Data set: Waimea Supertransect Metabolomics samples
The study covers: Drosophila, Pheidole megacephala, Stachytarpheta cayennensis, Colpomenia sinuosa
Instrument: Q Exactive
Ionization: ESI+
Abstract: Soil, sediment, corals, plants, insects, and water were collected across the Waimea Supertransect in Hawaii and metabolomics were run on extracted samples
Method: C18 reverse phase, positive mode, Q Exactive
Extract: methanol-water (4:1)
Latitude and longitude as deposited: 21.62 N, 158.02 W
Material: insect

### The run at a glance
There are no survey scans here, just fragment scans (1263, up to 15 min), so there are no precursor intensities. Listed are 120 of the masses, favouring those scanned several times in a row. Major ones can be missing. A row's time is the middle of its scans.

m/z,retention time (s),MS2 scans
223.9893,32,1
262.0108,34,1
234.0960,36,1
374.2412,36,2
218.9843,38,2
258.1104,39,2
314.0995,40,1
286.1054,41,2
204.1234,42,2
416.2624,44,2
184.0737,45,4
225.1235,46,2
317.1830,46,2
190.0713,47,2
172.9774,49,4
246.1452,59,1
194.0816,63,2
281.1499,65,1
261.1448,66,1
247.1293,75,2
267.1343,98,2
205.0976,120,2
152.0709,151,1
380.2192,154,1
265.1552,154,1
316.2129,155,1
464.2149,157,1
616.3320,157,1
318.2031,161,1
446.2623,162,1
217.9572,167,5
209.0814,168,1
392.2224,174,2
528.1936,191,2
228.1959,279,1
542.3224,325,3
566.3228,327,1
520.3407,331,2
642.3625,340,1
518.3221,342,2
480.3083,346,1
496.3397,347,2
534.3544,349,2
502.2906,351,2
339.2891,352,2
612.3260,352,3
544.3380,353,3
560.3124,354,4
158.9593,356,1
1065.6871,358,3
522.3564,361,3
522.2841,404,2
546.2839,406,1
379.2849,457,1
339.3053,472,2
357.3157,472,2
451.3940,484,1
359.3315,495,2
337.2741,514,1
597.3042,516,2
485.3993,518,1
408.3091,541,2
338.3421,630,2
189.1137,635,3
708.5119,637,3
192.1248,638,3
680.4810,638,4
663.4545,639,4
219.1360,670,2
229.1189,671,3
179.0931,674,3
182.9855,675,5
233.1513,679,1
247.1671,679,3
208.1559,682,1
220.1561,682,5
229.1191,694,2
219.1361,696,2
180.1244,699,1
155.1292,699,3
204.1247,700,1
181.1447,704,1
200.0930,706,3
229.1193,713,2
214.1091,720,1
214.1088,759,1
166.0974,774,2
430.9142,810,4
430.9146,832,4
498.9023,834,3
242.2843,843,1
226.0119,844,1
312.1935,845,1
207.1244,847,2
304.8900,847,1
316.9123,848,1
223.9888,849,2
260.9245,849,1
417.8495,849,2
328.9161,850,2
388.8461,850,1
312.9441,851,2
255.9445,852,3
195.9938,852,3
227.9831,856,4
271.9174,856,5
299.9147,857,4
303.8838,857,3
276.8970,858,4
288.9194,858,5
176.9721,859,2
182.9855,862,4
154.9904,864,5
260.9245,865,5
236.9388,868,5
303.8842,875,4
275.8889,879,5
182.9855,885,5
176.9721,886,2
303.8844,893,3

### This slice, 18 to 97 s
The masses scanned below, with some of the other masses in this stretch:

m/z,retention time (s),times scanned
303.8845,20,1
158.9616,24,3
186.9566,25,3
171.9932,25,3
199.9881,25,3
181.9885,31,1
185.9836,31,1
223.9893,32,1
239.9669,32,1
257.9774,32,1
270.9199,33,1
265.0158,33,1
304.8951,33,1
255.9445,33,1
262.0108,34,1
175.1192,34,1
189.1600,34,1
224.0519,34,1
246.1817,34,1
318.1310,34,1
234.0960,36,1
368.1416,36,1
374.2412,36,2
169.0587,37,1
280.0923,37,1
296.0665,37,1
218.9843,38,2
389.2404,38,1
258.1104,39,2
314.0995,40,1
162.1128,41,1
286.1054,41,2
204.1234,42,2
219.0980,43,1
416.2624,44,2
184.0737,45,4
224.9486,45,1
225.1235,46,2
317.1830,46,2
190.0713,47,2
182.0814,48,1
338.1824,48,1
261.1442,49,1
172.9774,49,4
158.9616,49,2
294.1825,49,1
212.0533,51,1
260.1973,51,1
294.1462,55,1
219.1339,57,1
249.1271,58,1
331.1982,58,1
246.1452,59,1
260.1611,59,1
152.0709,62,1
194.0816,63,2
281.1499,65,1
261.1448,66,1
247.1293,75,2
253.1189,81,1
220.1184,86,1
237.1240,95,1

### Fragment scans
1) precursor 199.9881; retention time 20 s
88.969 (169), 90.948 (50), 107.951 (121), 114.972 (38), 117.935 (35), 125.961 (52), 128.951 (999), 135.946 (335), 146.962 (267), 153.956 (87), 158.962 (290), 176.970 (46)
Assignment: Reads as inorganic or metal-containing ion. (p = 0.80)

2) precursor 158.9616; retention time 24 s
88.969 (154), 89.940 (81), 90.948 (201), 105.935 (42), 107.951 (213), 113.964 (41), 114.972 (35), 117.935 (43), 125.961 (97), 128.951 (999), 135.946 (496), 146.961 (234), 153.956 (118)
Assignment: Reads as salt cluster ion. (p = 0.80)

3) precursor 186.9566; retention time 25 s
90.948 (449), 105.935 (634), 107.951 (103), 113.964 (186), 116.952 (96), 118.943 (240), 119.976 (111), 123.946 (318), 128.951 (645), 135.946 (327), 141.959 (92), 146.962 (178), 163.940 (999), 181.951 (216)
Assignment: Reads as inorganic or metal-containing ion. (p = 0.80)

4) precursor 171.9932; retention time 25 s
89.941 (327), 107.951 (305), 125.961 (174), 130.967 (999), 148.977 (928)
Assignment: Reads as inorganic or metal-containing ion. (p = 0.80)

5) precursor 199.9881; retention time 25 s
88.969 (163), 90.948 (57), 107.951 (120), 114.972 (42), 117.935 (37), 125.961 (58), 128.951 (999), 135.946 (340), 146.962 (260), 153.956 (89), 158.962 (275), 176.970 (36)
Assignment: Reads as inorganic or metal-containing ion. (p = 0.80)

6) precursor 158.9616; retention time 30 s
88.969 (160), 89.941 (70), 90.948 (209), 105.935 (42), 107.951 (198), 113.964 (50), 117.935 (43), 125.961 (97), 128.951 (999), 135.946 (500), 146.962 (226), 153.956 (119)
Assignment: Reads as salt cluster ion. (p = 0.80)

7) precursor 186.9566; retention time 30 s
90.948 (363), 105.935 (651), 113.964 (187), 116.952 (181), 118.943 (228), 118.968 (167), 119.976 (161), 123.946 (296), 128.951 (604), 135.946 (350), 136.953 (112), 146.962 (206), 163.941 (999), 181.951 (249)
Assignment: Reads as inorganic or metal-containing ion. (p = 0.80)

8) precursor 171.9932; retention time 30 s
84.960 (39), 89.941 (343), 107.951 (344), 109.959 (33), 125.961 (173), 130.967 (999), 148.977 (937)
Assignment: Reads as inorganic or metal-containing ion. (p = 0.80)

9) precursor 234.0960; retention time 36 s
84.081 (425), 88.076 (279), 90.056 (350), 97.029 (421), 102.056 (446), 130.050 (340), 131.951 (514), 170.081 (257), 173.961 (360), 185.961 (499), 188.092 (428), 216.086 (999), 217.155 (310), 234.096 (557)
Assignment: Precursor loses H2O to 216.086, CH2O2 + H2O to 170.081. Fragments with one fitting formula: 130.050 C5H8NO3+, 102.056 C4H8NO2+, 97.029 C5H5O2+, 90.056 C3H8NO2+, 88.076 C4H10NO+, 84.081 C5H10N+.

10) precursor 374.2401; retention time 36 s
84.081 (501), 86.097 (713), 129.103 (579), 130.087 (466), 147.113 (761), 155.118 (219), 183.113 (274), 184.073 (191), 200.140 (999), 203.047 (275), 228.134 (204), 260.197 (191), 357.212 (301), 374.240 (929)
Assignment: [M+H]+ of C16H31N5O5; a weak lead is asparagylleucyllysine, CC(C)CC(NC(=O)C(N)CC(N)=O)C(=O)NC(CCCCN)C(=O)O or something close to it. (p = 0.51). Likely class: Polypeptides.
Peak formulas, by exact mass:
  374.240 = C16H32N5O5+ precursor
  260.197 = C12H26N3O3+ loss of C4H6N2O2
  228.134 = C10H18N3O3+ loss of C6H14N2O2
  200.140 = C9H18N3O2+ loss of C7H14N2O3
  183.113 = C9H15N2O2+ loss of C7H17N3O3
  155.118 = C8H15N2O+
  147.113 = C6H15N2O2+
  130.087 = C6H12NO2+
  129.103 = C6H13N2O+
  86.097 = C5H12N+
  84.081 = C5H10N+
Structure candidates for C16H31N5O5 [M+H]+, most likely first:
  asparagylleucyllysine, CC(C)CC(NC(=O)C(N)CC(N)=O)C(=O)NC(CCCCN)C(=O)O: 0.20
  asparagylisoleucyllysine, CCC(C)C(NC(=O)C(N)CC(N)=O)C(=O)NC(CCCCN)C(=O)O: 0.07
  other: 0.73

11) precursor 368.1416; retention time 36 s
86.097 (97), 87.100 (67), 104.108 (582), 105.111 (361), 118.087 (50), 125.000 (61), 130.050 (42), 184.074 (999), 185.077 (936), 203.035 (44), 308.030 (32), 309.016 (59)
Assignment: Fragments with one fitting formula: 104.108 C5H14NO+, 86.097 C5H12N+.

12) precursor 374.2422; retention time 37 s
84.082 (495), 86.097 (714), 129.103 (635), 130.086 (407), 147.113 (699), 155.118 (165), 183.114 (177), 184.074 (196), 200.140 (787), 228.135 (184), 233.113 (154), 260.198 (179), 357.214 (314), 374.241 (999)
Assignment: [M+H]+ of C16H31N5O5; a weak lead is asparagylleucyllysine, CC(C)CC(NC(=O)C(N)CC(N)=O)C(=O)NC(CCCCN)C(=O)O or something close to it. (p = 0.51). Likely class: Polypeptides.
Peak formulas, by exact mass:
  374.241 = C16H32N5O5+ precursor
  357.214 = C16H29N4O5+ loss of NH3
  260.198 = C12H26N3O3+ loss of C4H6N2O2
  233.113 = C9H17N2O5+ loss of C7H15N3
  228.135 = C10H18N3O3+ loss of C6H14N2O2
  200.140 = C9H18N3O2+ loss of C7H14N2O3
  183.114 = C9H15N2O2+ loss of C7H17N3O3
  155.118 = C8H15N2O+
  147.113 = C6H15N2O2+
  130.086 = C6H12NO2+
  129.103 = C6H13N2O+
  86.097 = C5H12N+
  84.082 = C5H10N+
Structure candidates for C16H31N5O5 [M+H]+, most likely first:
  asparagylleucyllysine, CC(C)CC(NC(=O)C(N)CC(N)=O)C(=O)NC(CCCCN)C(=O)O: 0.20
  asparagylisoleucyllysine, CCC(C)C(NC(=O)C(N)CC(N)=O)C(=O)NC(CCCCN)C(=O)O: 0.07
  other: 0.73

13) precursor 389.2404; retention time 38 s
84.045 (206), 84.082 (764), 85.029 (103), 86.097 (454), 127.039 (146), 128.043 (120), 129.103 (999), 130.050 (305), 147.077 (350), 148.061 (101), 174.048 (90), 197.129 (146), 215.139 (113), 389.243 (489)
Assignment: [M+H]+ of C17H32N4O6; a weak lead is glutamylleucyllysine, CC(C)CC(NC(=O)C(N)CCC(=O)O)C(=O)NC(CCCCN)C(=O)O or something close to it. (p = 0.52). Likely class: Polypeptides.
Peak formulas, by exact mass:
  389.243 = C17H33N4O6+ precursor
  215.139 = C10H19N2O3+ loss of C7H14N2O3
  197.129 = C10H17N2O2+ loss of C7H16N2O4
  148.061 = C5H10NO4+
  147.077 = C5H11N2O3+
  130.050 = C5H8NO3+
  129.103 = C6H13N2O+
  127.039 = C6H7O3+
  86.097 = C5H12N+
  85.029 = C4H5O2+
  84.082 = C5H10N+
  84.045 = C4H6NO+
Structure candidates for C17H32N4O6 [M+H]+, most likely first:
  glutamylleucyllysine, CC(C)CC(NC(=O)C(N)CCC(=O)O)C(=O)NC(CCCCN)C(=O)O: 0.20
  leucylglutamyllysine, CC(C)CC(N)C(=O)NC(CCC(=O)O)C(=O)NC(CCCCN)C(=O)O: 0.09
  glutamylisoleucyllysine, CCC(C)C(NC(=O)C(N)CCC(=O)O)C(=O)NC(CCCCN)C(=O)O: 0.06
  IEK, CCC(C)C(N)C(=O)NC(CCC(=O)O)C(=O)NC(CCCCN)C(=O)O: 0.04
  other: 0.61

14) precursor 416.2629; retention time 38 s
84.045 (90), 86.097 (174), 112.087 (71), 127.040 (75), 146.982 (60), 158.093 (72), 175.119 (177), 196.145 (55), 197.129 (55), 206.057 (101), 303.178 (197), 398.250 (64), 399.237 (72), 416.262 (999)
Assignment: Tentative formulas, best first: C17H34N7O5+, score 0.50. Precursor loses NH3 to 399.237. Fragments with one fitting formula: 158.093 C6H12N3O2+, 127.040 C6H7O3+, 112.087 C5H10N3+, 86.097 C5H12N+, 84.045 C4H6NO+.

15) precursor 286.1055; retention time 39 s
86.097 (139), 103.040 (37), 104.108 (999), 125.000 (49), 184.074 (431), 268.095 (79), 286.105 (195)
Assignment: Ion formula C9H21NO7P+; adduct and structure open. (p = 0.99). Likely class: Glycerophospholipids.
Peak formulas, by exact mass:
  286.105 = C9H21NO7P+ precursor
  268.095 = C9H19NO6P+ loss of H2O
  184.074 = C5H15NO4P+ loss of C4H6O3
  125.000 = C2H6O4P+ loss of C7H15NO3
  104.108 = C5H14NO+ loss of C4H7O6P
  86.097 = C5H12N+
Structure candidates, most likely first:
  alpha-lysophosphatidylcholine, C[N+](C)(C)CCOP(=O)(O)OCC(CO)OC=O as [M+H]+: 0.23
  C[N+](C)(C)CCOP(=O)([O-])OCC(O)COC=O as [M+H]+ (in silico): 0.14
  other: 0.63

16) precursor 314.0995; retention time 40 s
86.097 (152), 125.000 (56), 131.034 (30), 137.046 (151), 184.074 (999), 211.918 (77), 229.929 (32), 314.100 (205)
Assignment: Tentative formulas, best first: C10H21NO8P+, score 0.10. Fragments with one fitting formula: 137.046 C5H5N4O+, 86.097 C5H12N+.

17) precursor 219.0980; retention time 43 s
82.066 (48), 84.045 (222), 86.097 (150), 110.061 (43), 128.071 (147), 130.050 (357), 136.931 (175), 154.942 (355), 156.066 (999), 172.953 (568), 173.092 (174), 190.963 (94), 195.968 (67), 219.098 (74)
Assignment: Ion C8H15N2O5+, likely [M+H]+ of C8H14N2O5; structure open. (p = 0.94).
Peak formulas, by exact mass:
  219.098 = C8H15N2O5+ precursor
  173.092 = C7H13N2O3+ loss of CH2O2
  156.066 = C7H10NO3+ loss of CH5NO2
  130.050 = C5H8NO3+ loss of C3H7NO2
  128.071 = C6H10NO2+ loss of C2H5NO3
  110.061 = C6H8NO+ loss of C2H7NO4
  86.097 = C5H12N+ loss of C3H3NO5
  84.045 = C4H6NO+ loss of C4H9NO4
  82.066 = C5H8N+ loss of C3H7NO5

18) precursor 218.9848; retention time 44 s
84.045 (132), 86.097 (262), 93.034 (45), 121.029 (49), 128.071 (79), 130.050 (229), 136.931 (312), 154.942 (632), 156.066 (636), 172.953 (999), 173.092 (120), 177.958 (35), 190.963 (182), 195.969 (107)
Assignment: Reads as inorganic or metal-containing ion. This scan alone may not settle the call. (p = 0.78)

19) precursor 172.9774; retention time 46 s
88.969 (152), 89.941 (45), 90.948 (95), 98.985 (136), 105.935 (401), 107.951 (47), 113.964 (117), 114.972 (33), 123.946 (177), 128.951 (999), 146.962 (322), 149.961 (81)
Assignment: Reads as inorganic or metal-containing ion. (p = 0.80)

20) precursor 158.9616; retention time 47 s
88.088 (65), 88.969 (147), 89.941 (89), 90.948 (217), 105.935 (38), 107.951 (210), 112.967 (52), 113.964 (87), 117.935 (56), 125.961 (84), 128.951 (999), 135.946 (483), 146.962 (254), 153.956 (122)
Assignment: Reads as salt cluster ion. (p = 0.80)

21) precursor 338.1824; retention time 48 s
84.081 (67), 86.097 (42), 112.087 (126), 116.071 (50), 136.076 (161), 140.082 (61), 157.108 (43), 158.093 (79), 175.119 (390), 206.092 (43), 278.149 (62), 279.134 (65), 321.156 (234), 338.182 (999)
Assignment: Ion C15H24N5O4+, likely [M+H]+ of C15H23N5O4; structure open. (p = 0.98). Likely class: Carboxylic acids and derivatives.
Peak formulas, by exact mass:
  338.182 = C15H24N5O4+ precursor
  321.156 = C15H21N4O4+ loss of NH3
  279.134 = C14H19N2O4+ loss of CH5N3
  175.119 = C6H15N4O2+ loss of C9H9NO2
  158.093 = C6H12N3O2+ loss of C9H12N2O2
  157.108 = C6H13N4O+ loss of C9H11NO3
  140.082 = C6H10N3O+ loss of C9H14N2O3
  136.076 = C8H10NO+
  116.071 = C5H10NO2+
  112.087 = C5H10N3+
  86.097 = C5H12N+
  84.081 = C5H10N+
Structure candidates for C15H23N5O4 [M+H]+, most likely first:
  Arginyltyrosine, N=C(N)NCCCC(N)C(=O)NC(Cc1ccc(O)cc1)C(=O)O: 0.44
  Kyotorphin, N=C(N)NCCCC(NC(=O)C(N)Cc1ccc(O)cc1)C(=O)O: 0.25
  other: 0.31

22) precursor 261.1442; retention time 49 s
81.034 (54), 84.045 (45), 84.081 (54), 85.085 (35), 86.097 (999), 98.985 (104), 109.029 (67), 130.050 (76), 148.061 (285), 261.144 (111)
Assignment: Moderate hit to Leu-Glu, CC(C)CC(N)C(=O)NC(CCC(=O)O)C(=O)O; C11H20N2O5 as [M+H]+. The formula is firmer than the structure. The spectrum does not separate it from Isoleucylglutamate (CCC(C)C(N)C(=O)NC(CCC(=O)O)C(=O)O).
Peak formulas, by exact mass:
  261.144 = C11H21N2O5+ precursor
  148.061 = C5H10NO4+ loss of C6H11NO
  130.050 = C5H8NO3+ loss of C6H13NO2
  86.097 = C5H12N+ loss of C6H9NO5
  84.081 = C5H10N+ loss of C6H11NO5
  84.045 = C4H6NO+ loss of C7H15NO4

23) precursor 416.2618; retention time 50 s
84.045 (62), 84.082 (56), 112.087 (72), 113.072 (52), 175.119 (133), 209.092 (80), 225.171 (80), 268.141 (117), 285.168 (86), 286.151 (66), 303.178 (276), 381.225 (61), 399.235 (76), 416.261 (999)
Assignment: Precursor loses NH3 to 399.235, H2O + NH3 to 381.225. Fragments with one fitting formula: 113.072 C5H9N2O+, 112.087 C5H10N3+, 84.082 C5H10N+, 84.045 C4H6NO+.

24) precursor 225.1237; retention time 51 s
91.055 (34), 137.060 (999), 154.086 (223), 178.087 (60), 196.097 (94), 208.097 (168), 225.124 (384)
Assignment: Tentatively NCCC(=O)NCCc1ccc(O)c(O)c1 (C11H16N2O3, [M+H]+). (p = 0.70).
Peak formulas, by exact mass:
  225.124 = C11H17N2O3+ precursor
  208.097 = C11H14NO3+ loss of NH3
  196.097 = C10H14NO3+ loss of CH3N
  178.087 = C10H12NO2+ loss of CH5NO
  154.086 = C8H12NO2+ loss of C3H5NO
  137.060 = C8H9O2+ loss of C3H8N2O
Structure candidates, most likely first:
  NCCC(=O)NCCc1ccc(O)c(O)c1 as [M+H]+: 0.70
  N-[2-(3,4-dihydroxyphenyl)ethyl]prop-2-enamide, C=CC(=O)NCCc1ccc(O)c(O)c1 as [M+NH4]+: 0.06
  other: 0.24

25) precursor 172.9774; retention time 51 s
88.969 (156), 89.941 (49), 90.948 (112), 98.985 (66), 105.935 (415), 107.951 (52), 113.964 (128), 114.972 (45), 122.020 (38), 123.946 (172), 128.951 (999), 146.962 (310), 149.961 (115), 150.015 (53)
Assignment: Reads as inorganic or metal-containing ion. (p = 0.80)

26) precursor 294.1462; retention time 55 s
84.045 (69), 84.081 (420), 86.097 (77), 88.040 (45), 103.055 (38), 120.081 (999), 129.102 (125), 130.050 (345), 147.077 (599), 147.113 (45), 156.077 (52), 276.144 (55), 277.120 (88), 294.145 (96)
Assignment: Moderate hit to Phe-Gln, NC(=O)CCC(NC(=O)C(N)Cc1ccccc1)C(=O)O; C14H19N3O4 as [M+H]+. The formula is firmer than the structure.
Peak formulas, by exact mass:
  294.145 = C14H20N3O4+ precursor
  277.120 = C14H17N2O4+ loss of NH3
  147.113 = C6H15N2O2+ loss of C8H5NO2
  147.077 = C5H11N2O3+ loss of C9H9NO
  130.050 = C5H8NO3+ loss of C9H12N2O
  129.102 = C6H13N2O+ loss of C8H7NO3
  120.081 = C8H10N+ loss of C6H10N2O4
  86.097 = C5H12N+
  84.081 = C5H10N+
  84.045 = C4H6NO+

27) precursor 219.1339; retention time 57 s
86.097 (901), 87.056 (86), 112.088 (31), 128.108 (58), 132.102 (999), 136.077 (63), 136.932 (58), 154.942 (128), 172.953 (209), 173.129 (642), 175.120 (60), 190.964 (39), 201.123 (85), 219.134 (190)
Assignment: Ion C9H19N2O4+, likely [M+H]+ of C9H18N2O4; structure open. (p = 0.93). Likely class: Carboxylic acids and derivatives.
Peak formulas, by exact mass:
  219.134 = C9H19N2O4+ precursor
  173.129 = C8H17N2O2+ loss of CH2O2
  136.077 = C8H10NO+
  132.102 = C6H14NO2+ loss of C3H5NO2
  128.108 = C7H14NO+ loss of C2H5NO3
  87.056 = C3H7N2O+ loss of C6H12O3
  86.097 = C5H12N+ loss of C4H7NO4

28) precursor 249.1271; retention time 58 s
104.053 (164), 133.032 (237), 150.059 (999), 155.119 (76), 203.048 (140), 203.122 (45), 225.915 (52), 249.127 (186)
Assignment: Ion C10H21N2O3S+, likely [M+H]+ of C10H20N2O3S; structure open. (p = 0.98).
Peak formulas, by exact mass:
  249.127 = C10H21N2O3S+ precursor
  203.122 = C9H19N2OS+ loss of CH2O2
  155.119 = C8H15N2O+ loss of C2H6O2S
  150.059 = C5H12NO2S+ loss of C5H9NO
  133.032 = C5H9O2S+ loss of C5H12N2O
  104.053 = C4H10NS+ loss of C6H11NO3
Structure candidates for C10H20N2O3S [M+H]+, most likely first:
  CSCCC(NC(=O)C(N)C(C)C)C(=O)O: 0.10
  other: 0.90

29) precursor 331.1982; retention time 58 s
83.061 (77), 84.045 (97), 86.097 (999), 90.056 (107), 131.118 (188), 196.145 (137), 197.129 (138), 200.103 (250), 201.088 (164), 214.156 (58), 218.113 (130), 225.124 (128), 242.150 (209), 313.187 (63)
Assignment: Ion C14H27N4O5+, likely [M+H]+ of C14H26N4O5; structure open. (p = 1.00).
Peak formulas, by exact mass:
  242.150 = C11H20N3O3+ loss of C3H7NO2
  225.124 = C11H17N2O3+ loss of C3H10N2O2
  214.156 = C10H20N3O2+ loss of C4H7NO3
  201.088 = C8H13N2O4+ loss of C6H14N2O
  200.103 = C8H14N3O3+ loss of C6H13NO2
  197.129 = C10H17N2O2+ loss of C4H10N2O3
  196.145 = C10H18N3O+ loss of C4H9NO4
  131.118 = C6H15N2O+
  90.056 = C3H8NO2+
  86.097 = C5H12N+
  84.045 = C4H6NO+
  83.061 = C4H7N2+
Structure candidates for C14H26N4O5 [M+H]+, most likely first:
  Leu-Gln-Ala, CC(C)CC(N)C(=O)NC(CCC(N)=O)C(=O)NC(C)C(=O)O: 0.17
  Ile-Gln-Ala, CCC(C)C(N)C(=O)NC(CCC(N)=O)C(=O)NC(C)C(=O)O: 0.13
  other: 0.70

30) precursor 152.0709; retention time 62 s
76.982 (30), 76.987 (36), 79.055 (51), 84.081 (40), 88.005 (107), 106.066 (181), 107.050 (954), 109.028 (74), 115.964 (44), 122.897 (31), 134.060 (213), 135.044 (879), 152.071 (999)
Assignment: Ion formula C8H10NO2+; adduct and structure open. (p = 1.00).
Peak formulas, by exact mass:
  152.071 = C8H10NO2+ precursor
  135.044 = C8H7O2+ loss of NH3
  134.060 = C8H8NO+ loss of H2O
  109.028 = C6H5O2+ loss of C2H5N
  107.050 = C7H7O+ loss of CH3NO
  106.066 = C7H8N+ loss of CH2O2
  79.055 = C6H7+ loss of C2H3NO2

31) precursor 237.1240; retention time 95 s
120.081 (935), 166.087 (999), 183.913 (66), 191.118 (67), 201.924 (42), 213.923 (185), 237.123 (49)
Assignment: Ion C12H17N2O3+, likely [M+H]+ of C12H16N2O3; structure open. (p = 0.97). Likely class: Carboxylic acids and derivatives.
Peak formulas, by exact mass:
  237.123 = C12H17N2O3+ precursor
  191.118 = C11H15N2O+ loss of CH2O2
  166.087 = C9H12NO2+ loss of C3H5NO
  120.081 = C8H10N+ loss of C4H7NO3
Structure candidates for C12H16N2O3 [M+H]+, most likely first:
  Ala-phe, CC(N)C(=O)NC(Cc1ccccc1)C(=O)O: 0.33
  beta-Ala-Phe, NCCC(=O)NC(Cc1ccccc1)C(=O)O: 0.04
  other: 0.63

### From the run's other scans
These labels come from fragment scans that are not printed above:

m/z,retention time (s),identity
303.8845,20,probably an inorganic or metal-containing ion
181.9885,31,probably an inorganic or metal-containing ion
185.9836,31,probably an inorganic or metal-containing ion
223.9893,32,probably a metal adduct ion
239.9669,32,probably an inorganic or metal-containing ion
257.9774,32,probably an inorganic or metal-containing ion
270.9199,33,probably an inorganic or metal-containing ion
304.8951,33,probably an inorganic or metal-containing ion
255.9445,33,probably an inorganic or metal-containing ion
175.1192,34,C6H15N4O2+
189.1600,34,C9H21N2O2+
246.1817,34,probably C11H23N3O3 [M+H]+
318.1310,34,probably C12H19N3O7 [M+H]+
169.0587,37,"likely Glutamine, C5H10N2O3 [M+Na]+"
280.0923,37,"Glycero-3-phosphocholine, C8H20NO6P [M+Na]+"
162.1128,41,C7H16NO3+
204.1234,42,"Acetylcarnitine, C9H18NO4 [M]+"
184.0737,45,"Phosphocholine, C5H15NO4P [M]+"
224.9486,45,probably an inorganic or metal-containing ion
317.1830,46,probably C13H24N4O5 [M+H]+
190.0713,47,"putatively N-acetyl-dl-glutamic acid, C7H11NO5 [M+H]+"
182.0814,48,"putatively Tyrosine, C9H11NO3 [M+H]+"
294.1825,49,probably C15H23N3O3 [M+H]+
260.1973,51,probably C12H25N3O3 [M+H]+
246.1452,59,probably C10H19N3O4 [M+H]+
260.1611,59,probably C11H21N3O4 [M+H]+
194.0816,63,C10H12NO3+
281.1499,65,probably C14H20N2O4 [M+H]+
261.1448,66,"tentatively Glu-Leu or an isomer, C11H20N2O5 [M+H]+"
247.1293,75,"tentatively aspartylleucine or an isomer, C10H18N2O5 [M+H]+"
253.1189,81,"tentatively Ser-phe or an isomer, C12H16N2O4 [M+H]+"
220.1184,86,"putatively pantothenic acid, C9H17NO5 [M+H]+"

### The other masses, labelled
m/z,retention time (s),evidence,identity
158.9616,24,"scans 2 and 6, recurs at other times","probably a salt cluster ion (perhaps background, or a peak's tail)"
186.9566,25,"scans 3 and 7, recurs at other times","probably an inorganic or metal-containing ion (perhaps background, or a peak's tail)"
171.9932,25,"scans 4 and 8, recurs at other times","probably an inorganic or metal-containing ion (perhaps background, or a peak's tail)"
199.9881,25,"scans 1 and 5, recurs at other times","probably an inorganic or metal-containing ion (perhaps background, or a peak's tail)"
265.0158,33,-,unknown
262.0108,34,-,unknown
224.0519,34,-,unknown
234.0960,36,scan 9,unknown
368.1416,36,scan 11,unknown
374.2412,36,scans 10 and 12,"tentatively asparagylleucyllysine or an isomer, C16H31N5O5 [M+H]+"
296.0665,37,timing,probably [M+K]+ of the molecule that gives 280.0923 (Glycero-3-phosphocholine)
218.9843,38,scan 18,probably an inorganic or metal-containing ion
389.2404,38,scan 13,"tentatively glutamylleucyllysine or an isomer, C17H32N4O6 [M+H]+"
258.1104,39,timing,probably [M+H]+ of the molecule that gives 280.0923 (Glycero-3-phosphocholine)
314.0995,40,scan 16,unknown
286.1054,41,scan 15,C9H21NO7P+
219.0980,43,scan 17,probably C8H14N2O5 [M+H]+
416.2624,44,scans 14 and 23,unknown
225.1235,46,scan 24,"tentatively NCCC(=O)NCCc1ccc(O)c(O)c1, C11H16N2O3 [M+H]+"
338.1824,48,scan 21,probably C15H23N5O4 [M+H]+
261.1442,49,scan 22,"tentatively Leu-Glu or an isomer, C11H20N2O5 [M+H]+"
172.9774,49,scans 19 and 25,probably an inorganic or metal-containing ion
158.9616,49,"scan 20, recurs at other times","probably a salt cluster ion (perhaps background, or a peak's tail)"
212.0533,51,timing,probably [M+Na]+ of the molecule that gives 190.0713 (putatively N-acetyl-dl-glutamic acid)
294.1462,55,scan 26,"tentatively Phe-Gln or an isomer, C14H19N3O4 [M+H]+"
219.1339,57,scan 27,probably C9H18N2O4 [M+H]+
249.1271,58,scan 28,probably C10H20N2O3S [M+H]+
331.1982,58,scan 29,probably C14H26N4O5 [M+H]+
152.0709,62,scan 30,C8H10NO2+
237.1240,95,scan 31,probably C12H16N2O3 [M+H]+

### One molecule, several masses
- At 37 s, 3 masses probably come from one molecule, Glycero-3-phosphocholine (C8H20NO6P): 280.0923 [M+Na]+, 258.1104 [M+H]+ and 296.0665 [M+K]+.
- At 47 s, 2 masses probably come from one molecule, putatively N-acetyl-dl-glutamic acid (C7H11NO5): 190.0713 [M+H]+ and 212.0533 [M+Na]+.